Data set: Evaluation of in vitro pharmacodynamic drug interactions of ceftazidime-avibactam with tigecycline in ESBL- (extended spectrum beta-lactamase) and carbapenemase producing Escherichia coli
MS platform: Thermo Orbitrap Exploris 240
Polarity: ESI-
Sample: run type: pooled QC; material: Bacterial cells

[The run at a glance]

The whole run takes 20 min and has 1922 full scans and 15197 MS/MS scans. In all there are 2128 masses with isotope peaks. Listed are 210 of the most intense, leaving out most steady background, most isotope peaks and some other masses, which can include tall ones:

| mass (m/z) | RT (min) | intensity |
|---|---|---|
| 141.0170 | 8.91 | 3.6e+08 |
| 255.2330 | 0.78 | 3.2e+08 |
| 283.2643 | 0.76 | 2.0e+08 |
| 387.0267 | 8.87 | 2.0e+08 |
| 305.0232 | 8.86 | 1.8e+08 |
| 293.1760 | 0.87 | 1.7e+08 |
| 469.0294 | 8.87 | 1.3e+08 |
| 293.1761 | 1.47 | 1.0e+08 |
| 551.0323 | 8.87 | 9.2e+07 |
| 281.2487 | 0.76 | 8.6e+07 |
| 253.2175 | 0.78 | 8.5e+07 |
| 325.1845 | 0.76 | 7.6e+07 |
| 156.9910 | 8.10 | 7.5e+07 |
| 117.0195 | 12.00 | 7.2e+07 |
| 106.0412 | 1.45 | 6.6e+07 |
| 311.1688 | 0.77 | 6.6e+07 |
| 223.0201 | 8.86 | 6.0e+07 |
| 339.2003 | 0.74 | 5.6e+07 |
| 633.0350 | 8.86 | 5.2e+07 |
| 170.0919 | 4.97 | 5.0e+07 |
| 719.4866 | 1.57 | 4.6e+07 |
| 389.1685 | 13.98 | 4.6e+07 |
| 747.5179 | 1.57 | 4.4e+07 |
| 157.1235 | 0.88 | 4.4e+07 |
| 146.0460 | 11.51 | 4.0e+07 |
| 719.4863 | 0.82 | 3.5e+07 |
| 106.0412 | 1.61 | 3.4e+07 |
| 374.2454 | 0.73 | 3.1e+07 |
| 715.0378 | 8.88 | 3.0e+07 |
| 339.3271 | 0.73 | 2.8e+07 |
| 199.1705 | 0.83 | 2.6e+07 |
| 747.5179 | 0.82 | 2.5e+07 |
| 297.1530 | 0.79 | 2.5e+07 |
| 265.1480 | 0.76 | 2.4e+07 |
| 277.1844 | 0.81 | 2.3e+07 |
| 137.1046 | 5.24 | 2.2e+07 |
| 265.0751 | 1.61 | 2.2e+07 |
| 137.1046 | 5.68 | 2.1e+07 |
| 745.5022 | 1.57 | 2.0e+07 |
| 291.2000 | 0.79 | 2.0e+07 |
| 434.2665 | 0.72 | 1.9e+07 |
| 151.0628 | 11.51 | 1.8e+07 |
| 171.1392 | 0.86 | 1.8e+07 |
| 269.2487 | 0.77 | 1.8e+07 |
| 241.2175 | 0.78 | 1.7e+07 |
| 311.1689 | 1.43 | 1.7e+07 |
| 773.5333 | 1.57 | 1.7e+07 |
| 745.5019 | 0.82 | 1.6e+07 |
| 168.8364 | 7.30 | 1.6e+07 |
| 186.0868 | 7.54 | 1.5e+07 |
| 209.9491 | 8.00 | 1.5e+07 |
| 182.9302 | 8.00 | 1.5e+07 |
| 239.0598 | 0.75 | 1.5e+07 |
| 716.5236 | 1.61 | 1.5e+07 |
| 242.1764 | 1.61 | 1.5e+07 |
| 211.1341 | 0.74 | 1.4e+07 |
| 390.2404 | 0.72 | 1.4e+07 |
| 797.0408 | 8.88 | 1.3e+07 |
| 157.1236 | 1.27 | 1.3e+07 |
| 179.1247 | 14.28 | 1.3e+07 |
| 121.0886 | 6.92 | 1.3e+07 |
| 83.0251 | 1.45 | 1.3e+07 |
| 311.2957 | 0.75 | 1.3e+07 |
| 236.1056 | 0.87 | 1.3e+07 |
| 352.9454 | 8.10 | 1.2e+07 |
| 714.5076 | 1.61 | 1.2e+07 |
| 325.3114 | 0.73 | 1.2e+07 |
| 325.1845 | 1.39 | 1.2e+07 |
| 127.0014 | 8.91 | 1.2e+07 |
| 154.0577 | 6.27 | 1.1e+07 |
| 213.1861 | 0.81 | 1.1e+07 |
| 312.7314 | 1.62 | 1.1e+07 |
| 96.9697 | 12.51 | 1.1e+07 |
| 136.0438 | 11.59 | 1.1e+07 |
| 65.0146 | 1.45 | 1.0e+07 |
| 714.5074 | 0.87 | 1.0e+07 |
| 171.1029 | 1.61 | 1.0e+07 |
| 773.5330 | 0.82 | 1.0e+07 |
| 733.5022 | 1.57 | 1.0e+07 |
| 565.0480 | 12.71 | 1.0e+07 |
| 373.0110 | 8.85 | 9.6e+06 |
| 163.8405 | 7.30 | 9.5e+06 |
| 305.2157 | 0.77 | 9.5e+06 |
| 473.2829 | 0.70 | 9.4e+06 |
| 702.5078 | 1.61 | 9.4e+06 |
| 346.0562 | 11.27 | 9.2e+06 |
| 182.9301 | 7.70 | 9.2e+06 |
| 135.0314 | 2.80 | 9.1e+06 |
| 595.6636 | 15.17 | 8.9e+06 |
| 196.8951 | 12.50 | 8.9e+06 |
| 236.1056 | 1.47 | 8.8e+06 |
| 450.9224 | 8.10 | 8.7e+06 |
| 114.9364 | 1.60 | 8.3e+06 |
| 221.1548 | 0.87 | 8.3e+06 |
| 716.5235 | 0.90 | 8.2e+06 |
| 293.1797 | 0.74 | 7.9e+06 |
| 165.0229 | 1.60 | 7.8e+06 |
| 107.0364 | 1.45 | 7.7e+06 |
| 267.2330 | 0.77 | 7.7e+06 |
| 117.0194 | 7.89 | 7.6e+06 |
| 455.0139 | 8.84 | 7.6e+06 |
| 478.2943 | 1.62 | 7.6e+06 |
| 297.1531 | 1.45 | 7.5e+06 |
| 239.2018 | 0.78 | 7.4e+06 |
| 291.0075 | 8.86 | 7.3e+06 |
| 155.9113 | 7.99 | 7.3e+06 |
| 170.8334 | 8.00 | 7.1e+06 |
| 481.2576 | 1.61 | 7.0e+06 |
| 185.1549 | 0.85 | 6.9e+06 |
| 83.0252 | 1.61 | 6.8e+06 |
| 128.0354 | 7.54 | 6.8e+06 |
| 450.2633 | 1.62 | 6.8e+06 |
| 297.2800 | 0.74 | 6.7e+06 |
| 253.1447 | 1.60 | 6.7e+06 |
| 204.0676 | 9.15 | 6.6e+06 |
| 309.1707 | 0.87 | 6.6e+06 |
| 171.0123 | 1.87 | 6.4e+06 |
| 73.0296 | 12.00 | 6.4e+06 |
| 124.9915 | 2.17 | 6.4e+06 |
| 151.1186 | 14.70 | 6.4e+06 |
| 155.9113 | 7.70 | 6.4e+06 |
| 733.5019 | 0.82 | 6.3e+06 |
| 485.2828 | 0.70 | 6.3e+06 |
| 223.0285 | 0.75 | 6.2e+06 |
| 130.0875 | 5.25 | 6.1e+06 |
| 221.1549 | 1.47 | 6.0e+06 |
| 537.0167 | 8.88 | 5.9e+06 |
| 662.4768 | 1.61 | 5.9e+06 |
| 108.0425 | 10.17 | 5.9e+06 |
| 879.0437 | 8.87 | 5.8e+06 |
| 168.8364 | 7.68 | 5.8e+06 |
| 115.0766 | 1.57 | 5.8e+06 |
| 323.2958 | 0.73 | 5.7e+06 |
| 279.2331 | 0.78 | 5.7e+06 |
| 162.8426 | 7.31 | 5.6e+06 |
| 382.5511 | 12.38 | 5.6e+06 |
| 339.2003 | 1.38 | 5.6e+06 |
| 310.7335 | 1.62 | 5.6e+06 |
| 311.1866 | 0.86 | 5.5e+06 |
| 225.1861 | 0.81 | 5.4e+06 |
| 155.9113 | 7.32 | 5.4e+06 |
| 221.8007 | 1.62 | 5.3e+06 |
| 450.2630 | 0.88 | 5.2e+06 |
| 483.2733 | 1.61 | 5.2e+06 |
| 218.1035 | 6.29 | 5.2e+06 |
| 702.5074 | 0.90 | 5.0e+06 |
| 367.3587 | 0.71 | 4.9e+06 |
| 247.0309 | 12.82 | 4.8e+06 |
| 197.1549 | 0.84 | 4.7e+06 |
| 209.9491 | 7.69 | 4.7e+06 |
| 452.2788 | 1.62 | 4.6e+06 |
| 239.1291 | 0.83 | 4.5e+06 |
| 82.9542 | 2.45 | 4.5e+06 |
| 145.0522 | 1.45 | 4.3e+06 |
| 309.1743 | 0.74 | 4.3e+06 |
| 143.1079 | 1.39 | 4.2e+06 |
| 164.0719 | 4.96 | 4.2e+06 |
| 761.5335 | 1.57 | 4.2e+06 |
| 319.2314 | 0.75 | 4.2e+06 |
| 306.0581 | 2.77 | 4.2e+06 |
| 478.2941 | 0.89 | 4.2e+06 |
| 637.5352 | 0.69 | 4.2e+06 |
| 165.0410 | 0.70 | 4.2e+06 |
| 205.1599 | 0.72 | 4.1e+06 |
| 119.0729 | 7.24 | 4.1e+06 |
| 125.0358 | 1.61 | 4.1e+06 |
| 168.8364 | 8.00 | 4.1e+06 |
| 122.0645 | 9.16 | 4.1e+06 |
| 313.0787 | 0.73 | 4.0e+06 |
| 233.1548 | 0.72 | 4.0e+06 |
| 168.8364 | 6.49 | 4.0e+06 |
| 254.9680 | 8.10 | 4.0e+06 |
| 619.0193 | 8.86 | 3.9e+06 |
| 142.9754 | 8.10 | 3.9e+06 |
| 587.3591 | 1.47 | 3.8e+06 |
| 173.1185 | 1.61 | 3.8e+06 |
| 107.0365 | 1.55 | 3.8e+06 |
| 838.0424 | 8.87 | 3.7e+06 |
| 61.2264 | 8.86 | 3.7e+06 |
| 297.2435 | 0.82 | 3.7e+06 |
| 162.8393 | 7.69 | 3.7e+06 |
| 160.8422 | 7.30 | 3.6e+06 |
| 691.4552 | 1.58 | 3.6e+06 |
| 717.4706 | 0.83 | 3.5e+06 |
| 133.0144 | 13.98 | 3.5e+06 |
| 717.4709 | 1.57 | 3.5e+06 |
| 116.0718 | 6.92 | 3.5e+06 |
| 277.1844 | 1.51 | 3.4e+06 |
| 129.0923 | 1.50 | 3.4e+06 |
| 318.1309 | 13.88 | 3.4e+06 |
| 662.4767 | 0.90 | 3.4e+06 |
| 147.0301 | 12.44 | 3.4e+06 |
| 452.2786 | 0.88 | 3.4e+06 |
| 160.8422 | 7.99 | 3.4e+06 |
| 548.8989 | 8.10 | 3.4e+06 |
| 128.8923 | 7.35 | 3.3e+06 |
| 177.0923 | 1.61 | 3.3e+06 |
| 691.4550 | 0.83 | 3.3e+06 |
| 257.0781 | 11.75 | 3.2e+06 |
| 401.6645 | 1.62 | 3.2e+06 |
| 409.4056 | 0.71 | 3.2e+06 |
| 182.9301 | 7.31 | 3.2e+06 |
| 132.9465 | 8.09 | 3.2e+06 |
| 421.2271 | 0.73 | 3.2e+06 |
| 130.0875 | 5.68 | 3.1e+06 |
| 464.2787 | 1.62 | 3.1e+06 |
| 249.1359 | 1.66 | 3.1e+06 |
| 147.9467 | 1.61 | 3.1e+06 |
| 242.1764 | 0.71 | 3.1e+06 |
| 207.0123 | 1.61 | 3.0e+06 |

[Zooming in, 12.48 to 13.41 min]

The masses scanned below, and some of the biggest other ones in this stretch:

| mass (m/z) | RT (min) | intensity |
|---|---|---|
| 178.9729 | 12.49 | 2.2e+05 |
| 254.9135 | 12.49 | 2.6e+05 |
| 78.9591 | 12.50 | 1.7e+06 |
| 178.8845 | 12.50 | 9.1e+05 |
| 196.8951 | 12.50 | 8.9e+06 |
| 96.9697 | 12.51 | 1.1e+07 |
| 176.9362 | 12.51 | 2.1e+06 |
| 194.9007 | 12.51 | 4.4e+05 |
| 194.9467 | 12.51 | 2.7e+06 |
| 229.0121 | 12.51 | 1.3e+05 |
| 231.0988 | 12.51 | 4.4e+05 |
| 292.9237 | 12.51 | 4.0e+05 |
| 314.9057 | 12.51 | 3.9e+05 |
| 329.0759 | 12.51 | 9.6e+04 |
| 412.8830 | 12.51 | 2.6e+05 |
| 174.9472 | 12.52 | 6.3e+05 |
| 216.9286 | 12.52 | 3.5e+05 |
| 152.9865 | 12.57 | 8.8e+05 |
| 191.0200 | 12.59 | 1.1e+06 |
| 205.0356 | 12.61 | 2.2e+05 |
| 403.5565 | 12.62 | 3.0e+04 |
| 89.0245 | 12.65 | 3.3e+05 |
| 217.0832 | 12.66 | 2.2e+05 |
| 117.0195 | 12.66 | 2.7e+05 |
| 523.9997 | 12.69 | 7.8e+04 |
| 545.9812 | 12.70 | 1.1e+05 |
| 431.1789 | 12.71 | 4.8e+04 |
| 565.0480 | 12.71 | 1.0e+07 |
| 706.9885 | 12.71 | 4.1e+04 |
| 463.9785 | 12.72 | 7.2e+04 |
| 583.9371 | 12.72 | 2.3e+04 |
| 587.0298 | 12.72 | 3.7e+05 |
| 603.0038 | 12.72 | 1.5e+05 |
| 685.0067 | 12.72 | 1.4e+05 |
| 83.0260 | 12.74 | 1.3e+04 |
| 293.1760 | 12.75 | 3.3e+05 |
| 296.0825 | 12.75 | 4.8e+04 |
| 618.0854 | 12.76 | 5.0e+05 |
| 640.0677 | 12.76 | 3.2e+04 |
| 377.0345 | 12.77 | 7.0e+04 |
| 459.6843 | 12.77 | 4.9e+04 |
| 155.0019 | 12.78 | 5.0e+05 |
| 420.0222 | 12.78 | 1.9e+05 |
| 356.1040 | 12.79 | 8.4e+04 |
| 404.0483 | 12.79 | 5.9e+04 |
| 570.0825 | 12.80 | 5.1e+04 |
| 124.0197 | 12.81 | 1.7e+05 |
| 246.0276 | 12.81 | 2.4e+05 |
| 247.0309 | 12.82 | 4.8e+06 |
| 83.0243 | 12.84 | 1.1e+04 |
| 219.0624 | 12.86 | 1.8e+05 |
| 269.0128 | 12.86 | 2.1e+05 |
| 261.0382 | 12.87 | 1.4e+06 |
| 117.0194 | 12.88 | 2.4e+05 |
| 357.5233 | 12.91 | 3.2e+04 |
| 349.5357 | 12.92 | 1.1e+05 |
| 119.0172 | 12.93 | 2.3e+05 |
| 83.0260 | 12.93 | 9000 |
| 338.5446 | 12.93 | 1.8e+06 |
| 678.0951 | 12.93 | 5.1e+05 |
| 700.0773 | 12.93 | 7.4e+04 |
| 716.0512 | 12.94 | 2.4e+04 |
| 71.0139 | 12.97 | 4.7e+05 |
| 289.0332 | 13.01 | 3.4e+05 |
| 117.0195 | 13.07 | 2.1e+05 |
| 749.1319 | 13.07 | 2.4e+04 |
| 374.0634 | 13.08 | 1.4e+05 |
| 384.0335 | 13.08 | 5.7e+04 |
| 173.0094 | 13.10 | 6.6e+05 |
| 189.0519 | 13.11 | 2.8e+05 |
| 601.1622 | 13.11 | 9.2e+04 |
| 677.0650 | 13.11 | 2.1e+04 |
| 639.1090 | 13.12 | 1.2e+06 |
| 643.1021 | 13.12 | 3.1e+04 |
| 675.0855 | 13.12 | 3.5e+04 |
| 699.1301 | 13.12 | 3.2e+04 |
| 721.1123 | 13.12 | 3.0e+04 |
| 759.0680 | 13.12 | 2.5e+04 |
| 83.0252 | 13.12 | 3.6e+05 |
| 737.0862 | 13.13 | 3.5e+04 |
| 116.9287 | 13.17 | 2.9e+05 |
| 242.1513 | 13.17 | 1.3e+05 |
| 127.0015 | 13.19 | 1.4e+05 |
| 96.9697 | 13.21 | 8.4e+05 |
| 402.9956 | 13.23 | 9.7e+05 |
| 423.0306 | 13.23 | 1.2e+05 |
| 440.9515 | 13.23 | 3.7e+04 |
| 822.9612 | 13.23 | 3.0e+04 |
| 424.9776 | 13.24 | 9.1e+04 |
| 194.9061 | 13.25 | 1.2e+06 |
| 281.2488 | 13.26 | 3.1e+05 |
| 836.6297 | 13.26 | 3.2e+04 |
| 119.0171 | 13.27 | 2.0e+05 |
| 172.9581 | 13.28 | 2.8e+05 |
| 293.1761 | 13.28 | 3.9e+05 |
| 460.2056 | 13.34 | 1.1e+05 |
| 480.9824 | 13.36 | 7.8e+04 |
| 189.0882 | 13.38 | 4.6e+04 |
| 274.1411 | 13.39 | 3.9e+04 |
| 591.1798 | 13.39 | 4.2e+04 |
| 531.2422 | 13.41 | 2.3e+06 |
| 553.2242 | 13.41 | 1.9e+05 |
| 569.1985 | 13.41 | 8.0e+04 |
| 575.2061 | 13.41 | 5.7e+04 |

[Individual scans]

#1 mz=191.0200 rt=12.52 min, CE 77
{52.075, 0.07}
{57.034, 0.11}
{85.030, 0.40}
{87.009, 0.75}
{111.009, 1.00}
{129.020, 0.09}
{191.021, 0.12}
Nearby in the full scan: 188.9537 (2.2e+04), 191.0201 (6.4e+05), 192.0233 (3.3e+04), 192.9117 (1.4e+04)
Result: [M-H]- of Citric acid (C6H8O7); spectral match. O=C(O)CC(O)(CC(=O)O)C(=O)O.
Peak assignments:
  m/z 191.021 C6H7O7- (precursor)
  m/z 129.020 C5H5O4-
  m/z 111.009 C5H3O3-
  m/z 87.009 C3H3O3-
  m/z 85.030 C4H5O2-
  m/z 57.034 C3H5O-

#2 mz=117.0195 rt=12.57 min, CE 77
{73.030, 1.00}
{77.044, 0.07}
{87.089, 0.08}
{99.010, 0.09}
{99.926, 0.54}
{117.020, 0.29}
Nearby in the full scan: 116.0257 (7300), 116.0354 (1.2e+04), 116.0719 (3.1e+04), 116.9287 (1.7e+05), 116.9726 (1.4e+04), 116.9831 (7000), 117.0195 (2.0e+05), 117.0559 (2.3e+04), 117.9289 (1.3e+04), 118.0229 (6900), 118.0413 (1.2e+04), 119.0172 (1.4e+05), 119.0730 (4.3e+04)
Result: The ion is C4H5O4-. Confidence 1.00.
Peak assignments:
  m/z 117.020 C4H5O4- (precursor)
  m/z 99.010 C4H3O3-
  m/z 73.030 C3H5O2-

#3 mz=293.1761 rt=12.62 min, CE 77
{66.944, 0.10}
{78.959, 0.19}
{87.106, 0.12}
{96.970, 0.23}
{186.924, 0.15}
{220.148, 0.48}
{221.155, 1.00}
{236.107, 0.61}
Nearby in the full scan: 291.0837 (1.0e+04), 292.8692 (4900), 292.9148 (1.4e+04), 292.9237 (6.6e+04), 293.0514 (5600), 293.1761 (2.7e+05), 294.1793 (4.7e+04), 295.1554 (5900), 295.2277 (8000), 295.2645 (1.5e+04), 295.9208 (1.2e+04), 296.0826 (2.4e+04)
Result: C17H25O4-; most likely C17H26O4 as [M-H]-. No structure assigned. Confidence 0.96.
Peak assignments:
  m/z 236.107 C13H16O4-•
  m/z 221.155 C14H21O2-
  m/z 220.148 C14H20O2-•
Chance of each structure for C17H26O4 [M-H]-:
  CC(C)(C)C1=CC(O)(CCC(=O)O)C=C(C(C)(C)C)C1=O, p=0.28
  ethyl 2,5-ditert-butyl-3,4-dihydroxybenzoate, CCOC(=O)c1cc(C(C)(C)C)c(O)c(O)c1C(C)(C)C, p=0.04
  CCOC(=O)C1=CC(O)(C(C)(C)C)C(=O)C(C(C)(C)C)=C1, p=0.03
  none of these, p=0.65

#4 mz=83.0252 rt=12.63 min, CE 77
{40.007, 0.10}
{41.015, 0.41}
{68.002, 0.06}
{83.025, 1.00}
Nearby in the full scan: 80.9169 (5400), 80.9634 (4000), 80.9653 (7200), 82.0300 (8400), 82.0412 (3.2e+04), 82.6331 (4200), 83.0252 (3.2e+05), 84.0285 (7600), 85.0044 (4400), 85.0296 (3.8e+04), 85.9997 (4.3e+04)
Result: C3H3N2O-; most likely C3H4N2O as [M-H]-. No structure assigned. Confidence 0.99.
Peak assignments:
  m/z 83.025 C3H3N2O- (precursor)
  m/z 68.002 C2N2O-•
Chance of each structure for C3H4N2O [M-H]-:
  N-cyanoacetamide, CC(=O)NC#N, p=0.43
  none of these, p=0.57

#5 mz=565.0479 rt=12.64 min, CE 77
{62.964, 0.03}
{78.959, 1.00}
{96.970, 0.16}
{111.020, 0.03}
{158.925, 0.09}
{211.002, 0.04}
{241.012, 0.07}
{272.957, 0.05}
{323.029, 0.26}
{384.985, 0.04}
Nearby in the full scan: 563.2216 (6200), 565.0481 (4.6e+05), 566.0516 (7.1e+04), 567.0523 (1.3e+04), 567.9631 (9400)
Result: Uridine diphosphate glucose, C15H24N2O17P2, [M-H]-, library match (level 2). SMILES O(C1OC(CO)C(O)C(O)C1O)P(=O)(O)OP(=O)(O)OCC1OC(n2ccc(=O)[nH]c2=O)C(O)C1O A positional isomer or stereoisomer could give the same spectrum.
Peak assignments:
  m/z 384.985 C9H11N2O11P2-
  m/z 323.029 C9H12N2O9P-
  m/z 272.957 C5H7O9P2-
  m/z 241.012 C6H10O8P-
  m/z 211.002 C5H8O7P-
  m/z 111.020 C4H3N2O2-
  m/z 96.970 H2O4P-
  m/z 78.959 O3P-

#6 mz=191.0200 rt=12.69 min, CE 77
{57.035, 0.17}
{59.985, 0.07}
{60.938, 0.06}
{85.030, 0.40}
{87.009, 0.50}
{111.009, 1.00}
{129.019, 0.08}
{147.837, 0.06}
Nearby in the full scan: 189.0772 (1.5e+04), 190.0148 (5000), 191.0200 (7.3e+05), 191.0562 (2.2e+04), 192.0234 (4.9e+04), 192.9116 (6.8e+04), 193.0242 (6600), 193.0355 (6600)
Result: Citric acid, C6H8O7, [M-H]-, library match (level 2). SMILES O=C(O)CC(O)(CC(=O)O)C(=O)O Regioisomers cannot be ruled out by MS2.
Peak assignments:
  m/z 129.019 C5H5O4-
  m/z 111.009 C5H3O3-
  m/z 87.009 C3H3O3-
  m/z 85.030 C4H5O2-
  m/z 57.035 C3H5O-

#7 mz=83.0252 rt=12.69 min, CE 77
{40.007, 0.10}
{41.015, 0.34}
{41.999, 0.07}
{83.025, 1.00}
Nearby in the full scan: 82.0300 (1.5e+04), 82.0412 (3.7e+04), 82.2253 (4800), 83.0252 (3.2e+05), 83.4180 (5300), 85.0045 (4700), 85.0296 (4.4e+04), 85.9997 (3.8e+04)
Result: C3H3N2O-; most likely C3H4N2O as [M-H]-. No structure assigned. Confidence 0.96.
Peak assignments:
  m/z 83.025 C3H3N2O- (precursor)
  m/z 41.999 CNO-
Chance of each structure for C3H4N2O [M-H]-:
  N-cyanoacetamide, CC(=O)NC#N, p=0.31
  none of these, p=0.69

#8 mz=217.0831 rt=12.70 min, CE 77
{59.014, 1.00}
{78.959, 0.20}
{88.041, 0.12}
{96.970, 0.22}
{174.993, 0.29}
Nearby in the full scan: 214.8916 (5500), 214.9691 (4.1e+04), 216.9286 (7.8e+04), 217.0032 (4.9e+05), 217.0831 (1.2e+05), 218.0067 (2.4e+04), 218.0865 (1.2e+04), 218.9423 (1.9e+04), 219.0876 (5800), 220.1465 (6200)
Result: C8H13N2O5-; most likely C8H14N2O5 as [M-H]-. No structure assigned. Confidence 0.92.
Peak assignments:
  m/z 88.041 C3H6NO2-
  m/z 59.014 C2H3O2-
Chance of each structure for C8H14N2O5 [M-H]-:
  Alanine glutamate, CC(N)C(=O)NC(CCC(=O)O)C(=O)O, p=0.22
  CC(=O)OCC(NC(=O)C(C)N)C(=O)O (in silico), p=0.13
  none of these, p=0.65

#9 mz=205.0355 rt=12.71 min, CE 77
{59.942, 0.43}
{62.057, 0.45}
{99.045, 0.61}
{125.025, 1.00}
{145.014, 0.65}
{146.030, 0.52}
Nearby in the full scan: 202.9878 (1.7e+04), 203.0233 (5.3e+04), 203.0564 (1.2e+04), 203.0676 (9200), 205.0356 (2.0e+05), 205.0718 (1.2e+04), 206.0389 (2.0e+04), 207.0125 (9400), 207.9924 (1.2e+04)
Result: The ion is C7H9O7-. Confidence 1.00.
Peak assignments:
  m/z 145.014 C5H5O5-
  m/z 125.025 C6H5O3-
  m/z 99.045 C5H7O2-

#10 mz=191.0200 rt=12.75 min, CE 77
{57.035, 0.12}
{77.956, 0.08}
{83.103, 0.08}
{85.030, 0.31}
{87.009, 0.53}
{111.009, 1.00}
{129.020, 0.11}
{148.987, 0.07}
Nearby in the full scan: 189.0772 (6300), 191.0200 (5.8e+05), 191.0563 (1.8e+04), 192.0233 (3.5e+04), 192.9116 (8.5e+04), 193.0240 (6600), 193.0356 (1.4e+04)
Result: Neutral formula C6H8O7 ([M-H]-); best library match Citric acid, SMILES O=C(O)CC(O)(CC(=O)O)C(=O)O.
Peak assignments:
  m/z 129.020 C5H5O4-
  m/z 111.009 C5H3O3-
  m/z 87.009 C3H3O3-
  m/z 85.030 C4H5O2-
  m/z 57.035 C3H5O-

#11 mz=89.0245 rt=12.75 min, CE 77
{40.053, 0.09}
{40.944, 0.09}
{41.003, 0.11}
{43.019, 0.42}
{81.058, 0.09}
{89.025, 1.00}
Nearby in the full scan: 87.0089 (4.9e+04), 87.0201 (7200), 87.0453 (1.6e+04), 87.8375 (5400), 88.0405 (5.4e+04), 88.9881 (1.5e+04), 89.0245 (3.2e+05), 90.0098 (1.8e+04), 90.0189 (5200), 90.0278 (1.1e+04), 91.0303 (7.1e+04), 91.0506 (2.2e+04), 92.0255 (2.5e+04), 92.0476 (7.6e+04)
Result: The ion is C3H5O3-. Confidence 1.00.
Peak assignments:
  m/z 89.025 C3H5O3- (precursor)
  m/z 43.019 C2H3O-
  m/z 41.003 C2HO-

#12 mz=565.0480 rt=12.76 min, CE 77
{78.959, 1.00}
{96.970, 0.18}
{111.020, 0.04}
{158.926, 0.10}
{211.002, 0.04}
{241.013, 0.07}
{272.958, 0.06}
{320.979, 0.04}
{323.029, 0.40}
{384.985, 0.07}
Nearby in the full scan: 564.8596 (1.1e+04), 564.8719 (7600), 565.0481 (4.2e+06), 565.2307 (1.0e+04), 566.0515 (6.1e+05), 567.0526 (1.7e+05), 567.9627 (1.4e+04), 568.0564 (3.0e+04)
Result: C15H24N2O17P2, seen as [M-H]-. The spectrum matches Uridine diphosphate glucose, O=c1ccn(C2OC(COP(=O)(O)OP(=O)(O)OC3OC(CO)C(O)C(O)C3O)C(O)C2O)c(=O)[nH]1 (MSI level 2). A positional isomer or stereoisomer could give the same spectrum.
Peak assignments:
  m/z 384.985 C9H11N2O11P2-
  m/z 323.029 C9H12N2O9P-
  m/z 320.979 C6H11O11P2-
  m/z 241.013 C6H10O8P-
  m/z 211.002 C5H8O7P-
  m/z 111.020 C4H3N2O2-
  m/z 96.970 H2O4P-
  m/z 78.959 O3P-

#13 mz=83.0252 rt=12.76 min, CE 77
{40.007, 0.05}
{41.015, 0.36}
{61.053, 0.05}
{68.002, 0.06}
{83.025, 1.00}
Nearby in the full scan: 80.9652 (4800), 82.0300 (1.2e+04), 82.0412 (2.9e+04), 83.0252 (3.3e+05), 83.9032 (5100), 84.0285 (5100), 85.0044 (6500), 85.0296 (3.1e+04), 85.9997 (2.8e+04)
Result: C3H3N2O-; most likely C3H4N2O as [M-H]-. No structure assigned. Confidence 0.99.
Peak assignments:
  m/z 83.025 C3H3N2O- (precursor)
  m/z 68.002 C2N2O-•
Chance of each structure for C3H4N2O [M-H]-:
  N-cyanoacetamide, CC(=O)NC#N, p=0.43
  none of these, p=0.57

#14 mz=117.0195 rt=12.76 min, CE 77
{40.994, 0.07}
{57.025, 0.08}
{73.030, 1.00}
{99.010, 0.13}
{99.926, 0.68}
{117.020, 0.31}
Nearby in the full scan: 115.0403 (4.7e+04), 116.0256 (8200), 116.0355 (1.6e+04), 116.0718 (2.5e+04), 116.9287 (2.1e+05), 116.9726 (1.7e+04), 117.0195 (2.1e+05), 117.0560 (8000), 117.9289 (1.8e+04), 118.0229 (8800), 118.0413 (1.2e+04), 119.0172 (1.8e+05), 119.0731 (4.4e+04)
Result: The ion is C4H5O4-. Confidence 1.00.
Peak assignments:
  m/z 117.020 C4H5O4- (precursor)
  m/z 99.010 C4H3O3-
  m/z 73.030 C3H5O2-

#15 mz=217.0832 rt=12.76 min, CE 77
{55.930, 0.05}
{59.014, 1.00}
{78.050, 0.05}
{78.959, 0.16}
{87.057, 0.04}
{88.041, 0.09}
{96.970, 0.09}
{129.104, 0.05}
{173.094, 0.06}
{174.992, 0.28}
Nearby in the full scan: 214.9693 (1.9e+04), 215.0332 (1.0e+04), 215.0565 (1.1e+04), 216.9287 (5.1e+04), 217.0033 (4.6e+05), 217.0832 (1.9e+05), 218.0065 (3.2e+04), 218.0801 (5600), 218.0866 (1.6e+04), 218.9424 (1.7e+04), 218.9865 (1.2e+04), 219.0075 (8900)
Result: C8H13N2O5-; most likely C8H14N2O5 as [M-H]-. No structure assigned. Confidence 0.91.
Peak assignments:
  m/z 173.094 C7H13N2O3-
  m/z 129.104 C6H13N2O-
  m/z 88.041 C3H6NO2-
  m/z 87.057 C3H7N2O-
  m/z 59.014 C2H3O2-
Chance of each structure for C8H14N2O5 [M-H]-:
  Alanine glutamate, CC(N)C(=O)NC(CCC(=O)O)C(=O)O, p=0.22
  CC(=O)OCC(NC(=O)C(C)N)C(=O)O (in silico), p=0.13
  none of these, p=0.65

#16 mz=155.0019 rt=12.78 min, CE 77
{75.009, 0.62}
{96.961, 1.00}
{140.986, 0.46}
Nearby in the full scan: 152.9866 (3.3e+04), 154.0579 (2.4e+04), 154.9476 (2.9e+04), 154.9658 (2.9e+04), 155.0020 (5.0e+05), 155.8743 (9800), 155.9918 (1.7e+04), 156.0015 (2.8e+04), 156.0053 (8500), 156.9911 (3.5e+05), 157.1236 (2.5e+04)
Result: The ion is C3H7O5S-. Confidence 0.97.
Peak assignments:
  m/z 140.986 C2H5O5S-
  m/z 96.961 HO4S-
  m/z 75.009 C2H3O3-

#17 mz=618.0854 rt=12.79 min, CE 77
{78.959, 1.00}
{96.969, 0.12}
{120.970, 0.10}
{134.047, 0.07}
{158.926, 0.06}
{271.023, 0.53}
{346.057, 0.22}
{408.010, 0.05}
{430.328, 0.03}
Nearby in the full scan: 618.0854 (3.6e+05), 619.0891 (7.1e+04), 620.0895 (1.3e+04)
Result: The ion is C17H26N5O16P2-. Confidence 1.00. Likely class: Purine nucleotides.
Peak assignments:
  m/z 134.047 C5H4N5-
  m/z 120.970 C2H2O4P-
  m/z 96.969 H2O4P-
  m/z 78.959 O3P-

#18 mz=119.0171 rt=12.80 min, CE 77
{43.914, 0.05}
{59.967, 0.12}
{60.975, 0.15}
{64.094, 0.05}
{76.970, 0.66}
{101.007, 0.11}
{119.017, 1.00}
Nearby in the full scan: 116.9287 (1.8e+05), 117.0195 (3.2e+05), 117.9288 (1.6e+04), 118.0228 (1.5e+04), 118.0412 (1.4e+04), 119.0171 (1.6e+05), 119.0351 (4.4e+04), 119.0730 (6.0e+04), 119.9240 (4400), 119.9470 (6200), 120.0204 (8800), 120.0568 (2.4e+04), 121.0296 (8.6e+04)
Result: Best ion formula, uncertain: C4H7O2S-. Confidence 0.51. Likely class: Sulfonyls.
Peak assignments:
  m/z 119.017 C4H7O2S- (precursor)
  m/z 101.007 C4H5OS-
  m/z 76.970 CHO2S-
  m/z 60.975 CHOS-

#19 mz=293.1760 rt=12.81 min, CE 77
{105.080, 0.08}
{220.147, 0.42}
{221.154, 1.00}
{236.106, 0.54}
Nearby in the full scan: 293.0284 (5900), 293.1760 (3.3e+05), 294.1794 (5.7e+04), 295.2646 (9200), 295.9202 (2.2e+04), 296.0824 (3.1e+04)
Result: C17H25O4-; most likely C17H26O4 as [M-H]-. No structure assigned. Confidence 0.97.
Peak assignments:
  m/z 236.106 C13H16O4-•
  m/z 221.154 C14H21O2-
  m/z 220.147 C14H20O2-•
Chance of each structure for C17H26O4 [M-H]-:
  CC(C)(C)C1=CC(O)(CCC(=O)O)C=C(C(C)(C)C)C1=O, p=0.36
  CCOC(=O)C1=CC(O)(C(C)(C)C)C(=O)C(C(C)(C)C)=C1, p=0.04
  (3,5-ditert-butyl-4-hydroxyphenyl) 3-hydroxypropanoate, CC(C)(C)c1cc(OC(=O)CCO)cc(C(C)(C)C)c1O, p=0.04
  none of these, p=0.56

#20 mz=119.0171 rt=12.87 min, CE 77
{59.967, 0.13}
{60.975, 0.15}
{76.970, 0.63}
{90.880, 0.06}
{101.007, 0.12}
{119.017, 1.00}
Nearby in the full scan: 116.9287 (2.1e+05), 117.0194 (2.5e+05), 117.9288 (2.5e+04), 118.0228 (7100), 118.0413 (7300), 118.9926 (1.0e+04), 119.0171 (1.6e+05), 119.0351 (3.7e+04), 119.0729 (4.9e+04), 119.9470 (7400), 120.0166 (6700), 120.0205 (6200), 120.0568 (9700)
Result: Best ion formula, uncertain: C4H7O2S-. Confidence 0.51.
Peak assignments:
  m/z 119.017 C4H7O2S- (precursor)
  m/z 101.007 C4H5OS-
  m/z 76.970 CHO2S-
  m/z 60.975 CHOS-

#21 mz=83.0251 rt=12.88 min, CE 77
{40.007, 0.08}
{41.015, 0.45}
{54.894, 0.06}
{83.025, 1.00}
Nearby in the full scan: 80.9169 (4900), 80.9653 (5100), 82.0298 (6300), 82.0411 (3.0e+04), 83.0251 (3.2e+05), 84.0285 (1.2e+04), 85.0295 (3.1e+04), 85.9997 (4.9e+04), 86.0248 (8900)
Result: The ion is C3H3N2O-. Confidence 1.00.
Chance of each structure for C3H4N2O [M-H]-:
  1,3-Dihydroimidazol-2-one, O=c1[nH]cc[nH]1, p=0.28
  Cyanoacetamide, N#CCC(N)=O, p=0.05
  4H-1,3-oxazol-5-imine, N=C1CN=CO1, p=0.05
  none of these, p=0.62

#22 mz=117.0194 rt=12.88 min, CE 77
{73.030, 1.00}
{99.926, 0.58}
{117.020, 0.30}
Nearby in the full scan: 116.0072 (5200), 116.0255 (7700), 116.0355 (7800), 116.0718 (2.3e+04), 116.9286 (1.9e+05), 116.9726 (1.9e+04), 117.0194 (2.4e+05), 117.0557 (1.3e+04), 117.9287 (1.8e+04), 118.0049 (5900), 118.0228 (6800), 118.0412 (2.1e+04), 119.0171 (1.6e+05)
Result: The ion is C4H5O4-. Confidence 1.00.
Peak assignments:
  m/z 117.020 C4H5O4- (precursor)
  m/z 73.030 C3H5O2-

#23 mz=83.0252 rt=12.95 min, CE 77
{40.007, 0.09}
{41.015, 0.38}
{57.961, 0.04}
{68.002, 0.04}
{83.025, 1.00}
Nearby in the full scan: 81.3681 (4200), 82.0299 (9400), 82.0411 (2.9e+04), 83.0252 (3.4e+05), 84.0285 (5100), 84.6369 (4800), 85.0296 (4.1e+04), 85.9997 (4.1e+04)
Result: C3H3N2O-; most likely C3H4N2O as [M-H]-. No structure assigned. Confidence 0.99.
Peak assignments:
  m/z 83.025 C3H3N2O- (precursor)
  m/z 68.002 C2N2O-•
Chance of each structure for C3H4N2O [M-H]-:
  N-cyanoacetamide, CC(=O)NC#N, p=0.43
  none of these, p=0.57

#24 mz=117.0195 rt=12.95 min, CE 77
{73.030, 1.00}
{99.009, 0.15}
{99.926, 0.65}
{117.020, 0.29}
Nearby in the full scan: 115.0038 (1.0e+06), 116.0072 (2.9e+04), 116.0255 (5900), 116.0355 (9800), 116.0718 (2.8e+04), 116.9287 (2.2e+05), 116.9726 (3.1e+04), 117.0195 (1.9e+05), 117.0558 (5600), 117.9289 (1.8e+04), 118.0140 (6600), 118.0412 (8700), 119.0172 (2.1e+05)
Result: The ion is C4H5O4-. Confidence 1.00.
Peak assignments:
  m/z 117.020 C4H5O4- (precursor)
  m/z 99.009 C4H3O3-
  m/z 73.030 C3H5O2-

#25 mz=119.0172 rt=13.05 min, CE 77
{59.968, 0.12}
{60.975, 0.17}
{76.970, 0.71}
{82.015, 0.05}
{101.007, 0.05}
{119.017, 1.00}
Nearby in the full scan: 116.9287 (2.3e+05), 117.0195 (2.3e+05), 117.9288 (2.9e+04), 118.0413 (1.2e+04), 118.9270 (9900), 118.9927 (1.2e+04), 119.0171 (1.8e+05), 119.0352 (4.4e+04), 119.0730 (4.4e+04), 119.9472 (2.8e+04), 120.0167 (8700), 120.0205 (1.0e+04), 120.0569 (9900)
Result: Best ion formula, uncertain: C4H7O2S-. Confidence 0.51.
Peak assignments:
  m/z 119.017 C4H7O2S- (precursor)
  m/z 101.007 C4H5OS-
  m/z 76.970 CHO2S-
  m/z 60.975 CHOS-

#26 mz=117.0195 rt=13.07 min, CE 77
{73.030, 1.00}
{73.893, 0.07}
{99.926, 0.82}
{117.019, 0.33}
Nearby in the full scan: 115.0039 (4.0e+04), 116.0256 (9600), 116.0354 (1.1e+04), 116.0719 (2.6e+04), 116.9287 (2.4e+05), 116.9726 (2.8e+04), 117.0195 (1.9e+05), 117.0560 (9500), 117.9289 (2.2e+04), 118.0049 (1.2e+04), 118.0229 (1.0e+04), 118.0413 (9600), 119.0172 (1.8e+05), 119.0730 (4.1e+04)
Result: The ion is C4H5O4-. Confidence 1.00.
Peak assignments:
  m/z 117.019 C4H5O4- (precursor)
  m/z 73.030 C3H5O2-

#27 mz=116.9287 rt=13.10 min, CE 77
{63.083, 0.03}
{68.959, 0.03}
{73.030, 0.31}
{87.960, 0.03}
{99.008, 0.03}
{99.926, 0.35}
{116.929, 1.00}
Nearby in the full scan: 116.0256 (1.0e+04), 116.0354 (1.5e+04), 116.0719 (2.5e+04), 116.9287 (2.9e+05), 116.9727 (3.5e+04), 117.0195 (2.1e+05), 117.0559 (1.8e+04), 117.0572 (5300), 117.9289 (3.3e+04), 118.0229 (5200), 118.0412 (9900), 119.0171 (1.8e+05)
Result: Unknown.

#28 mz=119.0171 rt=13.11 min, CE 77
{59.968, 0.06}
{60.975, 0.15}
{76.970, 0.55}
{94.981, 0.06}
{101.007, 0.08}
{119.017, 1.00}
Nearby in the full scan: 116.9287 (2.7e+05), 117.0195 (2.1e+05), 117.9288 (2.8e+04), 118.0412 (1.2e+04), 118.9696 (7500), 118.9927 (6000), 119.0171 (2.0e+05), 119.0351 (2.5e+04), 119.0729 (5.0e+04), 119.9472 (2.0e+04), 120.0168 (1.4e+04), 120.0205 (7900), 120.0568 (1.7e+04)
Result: Best ion formula, uncertain: C4H7O2S-. Confidence 0.51. Likely class: Sulfonyls.
Peak assignments:
  m/z 119.017 C4H7O2S- (precursor)
  m/z 101.007 C4H5OS-
  m/z 76.970 CHO2S-
  m/z 60.975 CHOS-

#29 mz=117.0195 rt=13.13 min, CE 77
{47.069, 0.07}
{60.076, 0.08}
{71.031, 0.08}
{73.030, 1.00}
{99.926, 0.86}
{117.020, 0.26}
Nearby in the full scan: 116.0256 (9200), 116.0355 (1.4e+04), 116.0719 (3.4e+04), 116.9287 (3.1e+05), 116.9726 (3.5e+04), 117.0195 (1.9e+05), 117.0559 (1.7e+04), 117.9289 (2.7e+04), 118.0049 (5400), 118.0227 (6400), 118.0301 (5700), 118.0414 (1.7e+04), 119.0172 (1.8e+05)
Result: The ion is C4H5O4-. Confidence 0.99.
Peak assignments:
  m/z 117.020 C4H5O4- (precursor)
  m/z 73.030 C3H5O2-

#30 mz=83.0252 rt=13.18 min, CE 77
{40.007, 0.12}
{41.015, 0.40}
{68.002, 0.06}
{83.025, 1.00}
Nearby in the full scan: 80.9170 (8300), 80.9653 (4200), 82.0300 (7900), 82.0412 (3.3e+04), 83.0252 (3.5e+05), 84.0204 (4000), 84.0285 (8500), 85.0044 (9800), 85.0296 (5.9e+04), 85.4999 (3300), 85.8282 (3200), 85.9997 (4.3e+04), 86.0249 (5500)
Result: C3H3N2O-; most likely C3H4N2O as [M-H]-. No structure assigned. Confidence 0.99.
Peak assignments:
  m/z 83.025 C3H3N2O- (precursor)
  m/z 68.002 C2N2O-•
Chance of each structure for C3H4N2O [M-H]-:
  N-cyanoacetamide, CC(=O)NC#N, p=0.43
  none of these, p=0.57

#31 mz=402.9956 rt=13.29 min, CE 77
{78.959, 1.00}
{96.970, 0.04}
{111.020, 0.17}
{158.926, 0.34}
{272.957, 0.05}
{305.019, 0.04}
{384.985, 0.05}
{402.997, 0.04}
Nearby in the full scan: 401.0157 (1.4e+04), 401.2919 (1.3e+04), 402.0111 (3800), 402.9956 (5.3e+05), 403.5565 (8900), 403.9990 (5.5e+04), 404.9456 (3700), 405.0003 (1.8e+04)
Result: C9H14N2O12P2, seen as [M-H]-. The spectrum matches Uridine 5'-diphosphate, O=c1ccn(C2OC(COP(=O)(O)OP(=O)(O)O)C(O)C2O)c(=O)[nH]1 (MSI level 2). Regioisomers cannot be ruled out by MS2.
Peak assignments:
  m/z 402.997 C9H13N2O12P2- (precursor)
  m/z 384.985 C9H11N2O11P2-
  m/z 305.019 C9H10N2O8P-
  m/z 272.957 C5H7O9P2-
  m/z 111.020 C4H3N2O2-
  m/z 96.970 H2O4P- dihydrogen phosphate
  m/z 78.959 O3P- metaphosphate

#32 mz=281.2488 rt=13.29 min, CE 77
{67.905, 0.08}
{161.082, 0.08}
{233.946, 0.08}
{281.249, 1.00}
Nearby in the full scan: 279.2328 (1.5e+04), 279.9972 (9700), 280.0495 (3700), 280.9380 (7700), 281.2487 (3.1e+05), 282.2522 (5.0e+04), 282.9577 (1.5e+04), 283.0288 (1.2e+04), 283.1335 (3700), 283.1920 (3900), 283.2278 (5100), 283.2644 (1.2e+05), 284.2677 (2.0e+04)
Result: The ion is C18H33O2-.

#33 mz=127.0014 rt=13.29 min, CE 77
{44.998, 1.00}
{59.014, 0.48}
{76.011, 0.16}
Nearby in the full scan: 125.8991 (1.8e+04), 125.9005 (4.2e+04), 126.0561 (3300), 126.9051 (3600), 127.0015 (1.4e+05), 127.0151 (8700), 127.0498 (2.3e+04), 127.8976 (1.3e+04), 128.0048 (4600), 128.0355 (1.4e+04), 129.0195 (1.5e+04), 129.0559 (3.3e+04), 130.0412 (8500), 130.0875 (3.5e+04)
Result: Probably not a sample metabolite as such: salt cluster ion, C3H4O4Na-. Confidence 0.96.

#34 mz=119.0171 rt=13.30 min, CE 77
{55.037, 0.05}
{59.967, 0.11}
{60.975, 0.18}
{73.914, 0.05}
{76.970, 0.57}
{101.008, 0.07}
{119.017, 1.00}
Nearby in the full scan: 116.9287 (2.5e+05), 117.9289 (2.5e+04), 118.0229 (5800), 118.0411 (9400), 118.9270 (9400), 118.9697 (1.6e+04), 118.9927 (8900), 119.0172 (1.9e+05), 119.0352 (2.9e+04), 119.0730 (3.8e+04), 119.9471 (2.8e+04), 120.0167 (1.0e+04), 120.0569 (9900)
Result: Best ion formula, uncertain: C4H7O2S-. Confidence 0.51.
Peak assignments:
  m/z 119.017 C4H7O2S- (precursor)
  m/z 101.008 C4H5OS-
  m/z 76.970 CHO2S-
  m/z 60.975 CHOS-

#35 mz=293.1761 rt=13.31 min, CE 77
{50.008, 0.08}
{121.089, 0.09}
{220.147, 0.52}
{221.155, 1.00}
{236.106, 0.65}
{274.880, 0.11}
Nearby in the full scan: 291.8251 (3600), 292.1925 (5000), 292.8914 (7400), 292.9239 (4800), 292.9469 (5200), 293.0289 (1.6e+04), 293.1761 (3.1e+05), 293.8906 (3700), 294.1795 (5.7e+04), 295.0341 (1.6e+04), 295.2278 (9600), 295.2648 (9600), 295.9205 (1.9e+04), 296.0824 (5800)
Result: Candidate ion formulas, none certain: C17H25O4-, score 0.84.

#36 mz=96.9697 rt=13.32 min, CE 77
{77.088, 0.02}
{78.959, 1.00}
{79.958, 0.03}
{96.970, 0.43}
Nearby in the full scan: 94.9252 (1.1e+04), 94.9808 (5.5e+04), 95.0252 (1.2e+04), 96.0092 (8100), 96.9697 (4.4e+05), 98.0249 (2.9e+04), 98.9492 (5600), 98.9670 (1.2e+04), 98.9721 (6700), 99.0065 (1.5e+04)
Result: Best ion formula, uncertain: CH2ClO3-. Confidence 0.84.
Peak assignments:
  m/z 96.970 CH2ClO3- (precursor)
  m/z 78.959 CClO2-
Chance of each structure for CH3ClO3 [M-H]-:
  chloromethanetriol, OC(O)(O)Cl, p=0.26
  none of these, p=0.74

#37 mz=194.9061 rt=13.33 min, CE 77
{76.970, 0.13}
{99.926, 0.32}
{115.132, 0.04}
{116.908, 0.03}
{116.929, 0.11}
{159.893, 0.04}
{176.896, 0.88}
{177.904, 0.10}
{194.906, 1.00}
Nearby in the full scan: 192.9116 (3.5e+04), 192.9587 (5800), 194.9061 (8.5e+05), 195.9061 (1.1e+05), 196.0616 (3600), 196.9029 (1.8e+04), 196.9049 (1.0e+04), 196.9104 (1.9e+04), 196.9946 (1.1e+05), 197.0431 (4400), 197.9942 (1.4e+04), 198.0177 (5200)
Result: Reads as inorganic or metal-containing ion. Confidence 0.80.

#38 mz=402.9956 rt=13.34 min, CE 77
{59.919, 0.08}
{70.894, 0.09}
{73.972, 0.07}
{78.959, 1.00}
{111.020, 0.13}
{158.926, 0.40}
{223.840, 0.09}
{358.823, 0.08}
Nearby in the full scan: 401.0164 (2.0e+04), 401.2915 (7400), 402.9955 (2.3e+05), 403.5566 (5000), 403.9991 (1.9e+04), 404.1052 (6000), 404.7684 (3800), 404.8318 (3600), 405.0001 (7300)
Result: Likely Uridine 5'-diphosphate, O=c1ccn(C2OC(COP(=O)(O)OP(=O)(O)O)C(O)C2O)c(=O)[nH]1 (C9H14N2O12P2, [M-H]-). Confidence 0.71. Likely class: Pyrimidine nucleotides.
Peak assignments:
  m/z 111.020 C4H3N2O2-
  m/z 78.959 O3P- metaphosphate
Chance of each structure for C9H14N2O12P2 [M-H]-:
  Uridine 5'-diphosphate, O=c1ccn(C2OC(COP(=O)(O)OP(=O)(O)O)C(O)C2O)c(=O)[nH]1, p=0.71
  none of these, p=0.29

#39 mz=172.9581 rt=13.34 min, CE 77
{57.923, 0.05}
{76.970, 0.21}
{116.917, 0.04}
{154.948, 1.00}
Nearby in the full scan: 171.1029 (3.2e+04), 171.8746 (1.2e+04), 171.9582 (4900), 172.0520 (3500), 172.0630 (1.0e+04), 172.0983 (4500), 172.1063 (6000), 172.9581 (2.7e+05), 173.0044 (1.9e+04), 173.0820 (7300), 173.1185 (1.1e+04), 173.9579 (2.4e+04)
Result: Best ion formula, uncertain: C2H5O5S2-. A better scan would help confirm this. Confidence 0.88.
Peak assignments:
  m/z 154.948 C2H3O4S2-
  m/z 76.970 CHO2S-

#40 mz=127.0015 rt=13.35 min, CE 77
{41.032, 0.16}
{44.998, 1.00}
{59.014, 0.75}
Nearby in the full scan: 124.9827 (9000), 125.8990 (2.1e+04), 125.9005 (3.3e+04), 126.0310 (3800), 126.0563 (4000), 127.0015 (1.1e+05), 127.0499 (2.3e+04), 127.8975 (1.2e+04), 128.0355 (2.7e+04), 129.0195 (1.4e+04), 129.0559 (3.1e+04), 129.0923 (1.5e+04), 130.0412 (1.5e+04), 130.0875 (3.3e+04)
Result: Probably not a sample metabolite as such: salt cluster ion, C3H4O4Na-. Confidence 0.97.

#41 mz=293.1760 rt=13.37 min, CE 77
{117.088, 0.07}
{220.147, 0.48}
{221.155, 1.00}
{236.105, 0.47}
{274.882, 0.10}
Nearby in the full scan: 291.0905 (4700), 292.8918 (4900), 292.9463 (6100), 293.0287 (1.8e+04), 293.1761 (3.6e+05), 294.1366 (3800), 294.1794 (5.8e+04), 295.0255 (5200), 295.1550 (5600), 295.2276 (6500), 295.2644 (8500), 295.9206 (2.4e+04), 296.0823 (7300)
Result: Candidate ion formulas, none certain: C17H25O4-, score 0.90.

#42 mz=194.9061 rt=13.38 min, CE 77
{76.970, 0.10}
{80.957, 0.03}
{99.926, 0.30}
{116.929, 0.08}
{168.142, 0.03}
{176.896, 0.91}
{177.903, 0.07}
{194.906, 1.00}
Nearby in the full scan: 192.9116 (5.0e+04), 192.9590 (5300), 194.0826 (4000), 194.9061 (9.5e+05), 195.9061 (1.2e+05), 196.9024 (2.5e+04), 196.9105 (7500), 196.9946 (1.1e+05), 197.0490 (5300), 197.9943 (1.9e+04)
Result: Reads as inorganic or metal-containing ion. Confidence 0.80.

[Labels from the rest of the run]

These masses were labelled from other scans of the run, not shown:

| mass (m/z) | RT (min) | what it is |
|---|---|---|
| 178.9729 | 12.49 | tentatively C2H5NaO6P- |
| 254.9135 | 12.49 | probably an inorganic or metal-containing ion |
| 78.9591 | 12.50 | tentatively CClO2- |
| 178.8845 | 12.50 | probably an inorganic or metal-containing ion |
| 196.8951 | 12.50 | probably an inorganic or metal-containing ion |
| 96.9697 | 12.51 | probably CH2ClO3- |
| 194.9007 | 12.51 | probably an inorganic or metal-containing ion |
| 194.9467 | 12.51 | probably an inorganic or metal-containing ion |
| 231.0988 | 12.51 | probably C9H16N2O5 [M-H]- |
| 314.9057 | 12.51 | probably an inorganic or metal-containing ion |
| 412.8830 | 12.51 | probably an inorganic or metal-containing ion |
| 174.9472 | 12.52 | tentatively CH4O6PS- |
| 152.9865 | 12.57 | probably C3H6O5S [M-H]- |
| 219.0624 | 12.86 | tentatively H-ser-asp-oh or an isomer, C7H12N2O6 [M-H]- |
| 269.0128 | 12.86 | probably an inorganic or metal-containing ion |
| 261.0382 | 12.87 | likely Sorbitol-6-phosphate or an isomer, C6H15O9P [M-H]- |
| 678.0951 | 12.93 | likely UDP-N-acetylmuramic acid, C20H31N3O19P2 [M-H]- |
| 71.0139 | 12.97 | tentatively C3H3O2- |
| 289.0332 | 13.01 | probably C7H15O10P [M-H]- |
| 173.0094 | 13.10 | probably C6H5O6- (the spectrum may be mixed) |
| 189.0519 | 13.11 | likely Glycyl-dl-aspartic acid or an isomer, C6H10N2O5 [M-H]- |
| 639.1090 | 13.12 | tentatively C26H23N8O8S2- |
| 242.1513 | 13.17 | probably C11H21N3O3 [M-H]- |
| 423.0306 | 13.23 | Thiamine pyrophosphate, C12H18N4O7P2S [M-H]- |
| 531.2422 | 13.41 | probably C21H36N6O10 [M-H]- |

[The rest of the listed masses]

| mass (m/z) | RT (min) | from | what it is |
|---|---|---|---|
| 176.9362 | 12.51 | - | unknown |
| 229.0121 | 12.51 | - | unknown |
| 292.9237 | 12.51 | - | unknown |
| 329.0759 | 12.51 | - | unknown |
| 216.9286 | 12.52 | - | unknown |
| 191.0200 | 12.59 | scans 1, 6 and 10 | putatively Citric acid, C6H8O7 [M-H]- |
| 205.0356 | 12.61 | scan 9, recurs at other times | C7H9O7- (perhaps background, or a peak's tail) |
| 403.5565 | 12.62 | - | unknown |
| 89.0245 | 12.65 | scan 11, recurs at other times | C3H5O3- (perhaps background, or a peak's tail) |
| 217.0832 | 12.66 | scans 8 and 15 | probably C8H14N2O5 [M-H]- |
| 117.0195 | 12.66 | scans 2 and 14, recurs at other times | C4H5O4- (perhaps background, or a peak's tail) |
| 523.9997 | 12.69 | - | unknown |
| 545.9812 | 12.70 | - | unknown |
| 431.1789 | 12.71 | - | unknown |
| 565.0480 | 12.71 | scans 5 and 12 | putatively Uridine diphosphate glucose or an isomer, C15H24N2O17P2 [M-H]- |
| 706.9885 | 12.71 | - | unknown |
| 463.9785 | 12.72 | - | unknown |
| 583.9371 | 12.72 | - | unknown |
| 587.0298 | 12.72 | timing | probably [M+Na-2H]- of the molecule that gives 565.0480 (putatively Uridine diphosphate glucose or an isomer) |
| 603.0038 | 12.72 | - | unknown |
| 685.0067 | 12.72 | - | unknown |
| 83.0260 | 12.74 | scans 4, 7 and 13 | probably C3H4N2O [M-H]- |
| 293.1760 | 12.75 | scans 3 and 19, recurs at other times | probably C17H26O4 [M-H]- (perhaps background, or a peak's tail) |
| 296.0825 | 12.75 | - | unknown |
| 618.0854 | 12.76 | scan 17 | C17H26N5O16P2- |
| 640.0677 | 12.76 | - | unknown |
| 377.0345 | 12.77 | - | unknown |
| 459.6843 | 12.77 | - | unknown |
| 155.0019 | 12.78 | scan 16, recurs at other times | C3H7O5S- (perhaps background, or a peak's tail) |
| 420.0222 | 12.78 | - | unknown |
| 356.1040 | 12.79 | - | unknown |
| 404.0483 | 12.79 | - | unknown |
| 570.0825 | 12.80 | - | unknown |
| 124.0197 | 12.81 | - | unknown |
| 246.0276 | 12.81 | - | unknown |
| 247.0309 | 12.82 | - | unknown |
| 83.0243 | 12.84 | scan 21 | C3H3N2O- |
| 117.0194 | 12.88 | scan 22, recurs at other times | C4H5O4- (perhaps background, or a peak's tail) |
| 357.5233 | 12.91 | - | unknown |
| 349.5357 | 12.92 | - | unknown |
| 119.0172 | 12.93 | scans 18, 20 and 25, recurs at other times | tentatively C4H7O2S- (perhaps background, or a peak's tail) |
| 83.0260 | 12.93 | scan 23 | probably C3H4N2O [M-H]- |
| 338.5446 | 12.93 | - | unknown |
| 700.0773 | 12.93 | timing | probably [M+Na-2H]- of the molecule that gives 678.0951 (likely UDP-N-acetylmuramic acid) |
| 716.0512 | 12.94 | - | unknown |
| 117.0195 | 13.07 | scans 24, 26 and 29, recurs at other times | C4H5O4- (perhaps background, or a peak's tail) |
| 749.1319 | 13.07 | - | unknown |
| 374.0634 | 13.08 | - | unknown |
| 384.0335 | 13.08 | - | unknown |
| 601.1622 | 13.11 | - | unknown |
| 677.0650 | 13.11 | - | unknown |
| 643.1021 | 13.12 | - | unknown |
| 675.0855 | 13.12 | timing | probably [M+Cl]- of the molecule that gives 639.1090 (tentatively C26H24N8O8S2) |
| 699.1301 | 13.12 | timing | probably [M+CH3COO]- of the molecule that gives 639.1090 (tentatively C26H24N8O8S2) |
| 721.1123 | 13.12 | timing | probably [M-H+CH3COONa]- of the molecule that gives 639.1090 (tentatively C26H24N8O8S2) |
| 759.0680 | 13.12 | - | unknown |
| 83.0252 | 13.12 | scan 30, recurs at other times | probably C3H4N2O [M-H]- (perhaps background, or a peak's tail) |
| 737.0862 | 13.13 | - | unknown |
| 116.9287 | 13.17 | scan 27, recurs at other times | unknown (perhaps background, or a peak's tail) |
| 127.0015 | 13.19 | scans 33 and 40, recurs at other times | probably a salt cluster ion (perhaps background, or a peak's tail) |
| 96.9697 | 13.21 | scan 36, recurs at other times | tentatively CH2ClO3- (perhaps background, or a peak's tail) |
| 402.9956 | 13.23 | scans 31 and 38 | putatively Uridine 5'-diphosphate, C9H14N2O12P2 [M-H]- |
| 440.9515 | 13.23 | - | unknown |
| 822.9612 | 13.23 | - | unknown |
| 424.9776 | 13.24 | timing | probably [M+Na-2H]- of the molecule that gives 402.9956 (putatively Uridine 5'-diphosphate) |
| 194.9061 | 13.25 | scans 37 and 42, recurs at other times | probably an inorganic or metal-containing ion (perhaps background, or a peak's tail) |
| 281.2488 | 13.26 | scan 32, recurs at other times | probably C18H33O2- (perhaps background, or a peak's tail) |
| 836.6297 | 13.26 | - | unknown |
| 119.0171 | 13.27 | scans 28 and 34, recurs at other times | tentatively C4H7O2S- (perhaps background, or a peak's tail) |
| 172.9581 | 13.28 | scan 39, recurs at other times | tentatively C2H5O5S2- (perhaps background, or a peak's tail) |
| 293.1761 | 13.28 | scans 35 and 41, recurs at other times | unknown (perhaps background, or a peak's tail) |
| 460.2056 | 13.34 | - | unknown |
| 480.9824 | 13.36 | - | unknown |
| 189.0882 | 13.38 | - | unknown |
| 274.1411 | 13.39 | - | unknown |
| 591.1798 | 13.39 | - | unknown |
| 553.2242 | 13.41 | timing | probably [M+Na-2H]- of the molecule that gives 531.2422 (C21H36N6O10) |
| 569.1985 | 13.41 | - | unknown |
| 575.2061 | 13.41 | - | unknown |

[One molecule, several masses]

- At 12.71 min, 2 masses probably come from one molecule, putatively Uridine diphosphate glucose or an isomer (C15H24N2O17P2): 565.0480 [M-H]- and 587.0298 [M+Na-2H]-.
- At 12.93 min, 2 masses probably come from one molecule, likely UDP-N-acetylmuramic acid (C20H31N3O19P2): 678.0951 [M-H]- and 700.0773 [M+Na-2H]-.
- At 13.12 min, 4 masses probably come from one molecule, C26H24N8O8S2: 639.1090 [M-H]-, 699.1301 [M+CH3COO]-, 675.0855 [M+Cl]- and 721.1123 [M-H+CH3COONa]-.
- At 13.23 min, 2 masses probably come from one molecule, putatively Uridine 5'-diphosphate (C9H14N2O12P2): 402.9956 [M-H]- and 424.9776 [M+Na-2H]-.
- At 13.41 min, 2 masses probably come from one molecule, C21H36N6O10: 531.2422 [M-H]- and 553.2242 [M+Na-2H]-.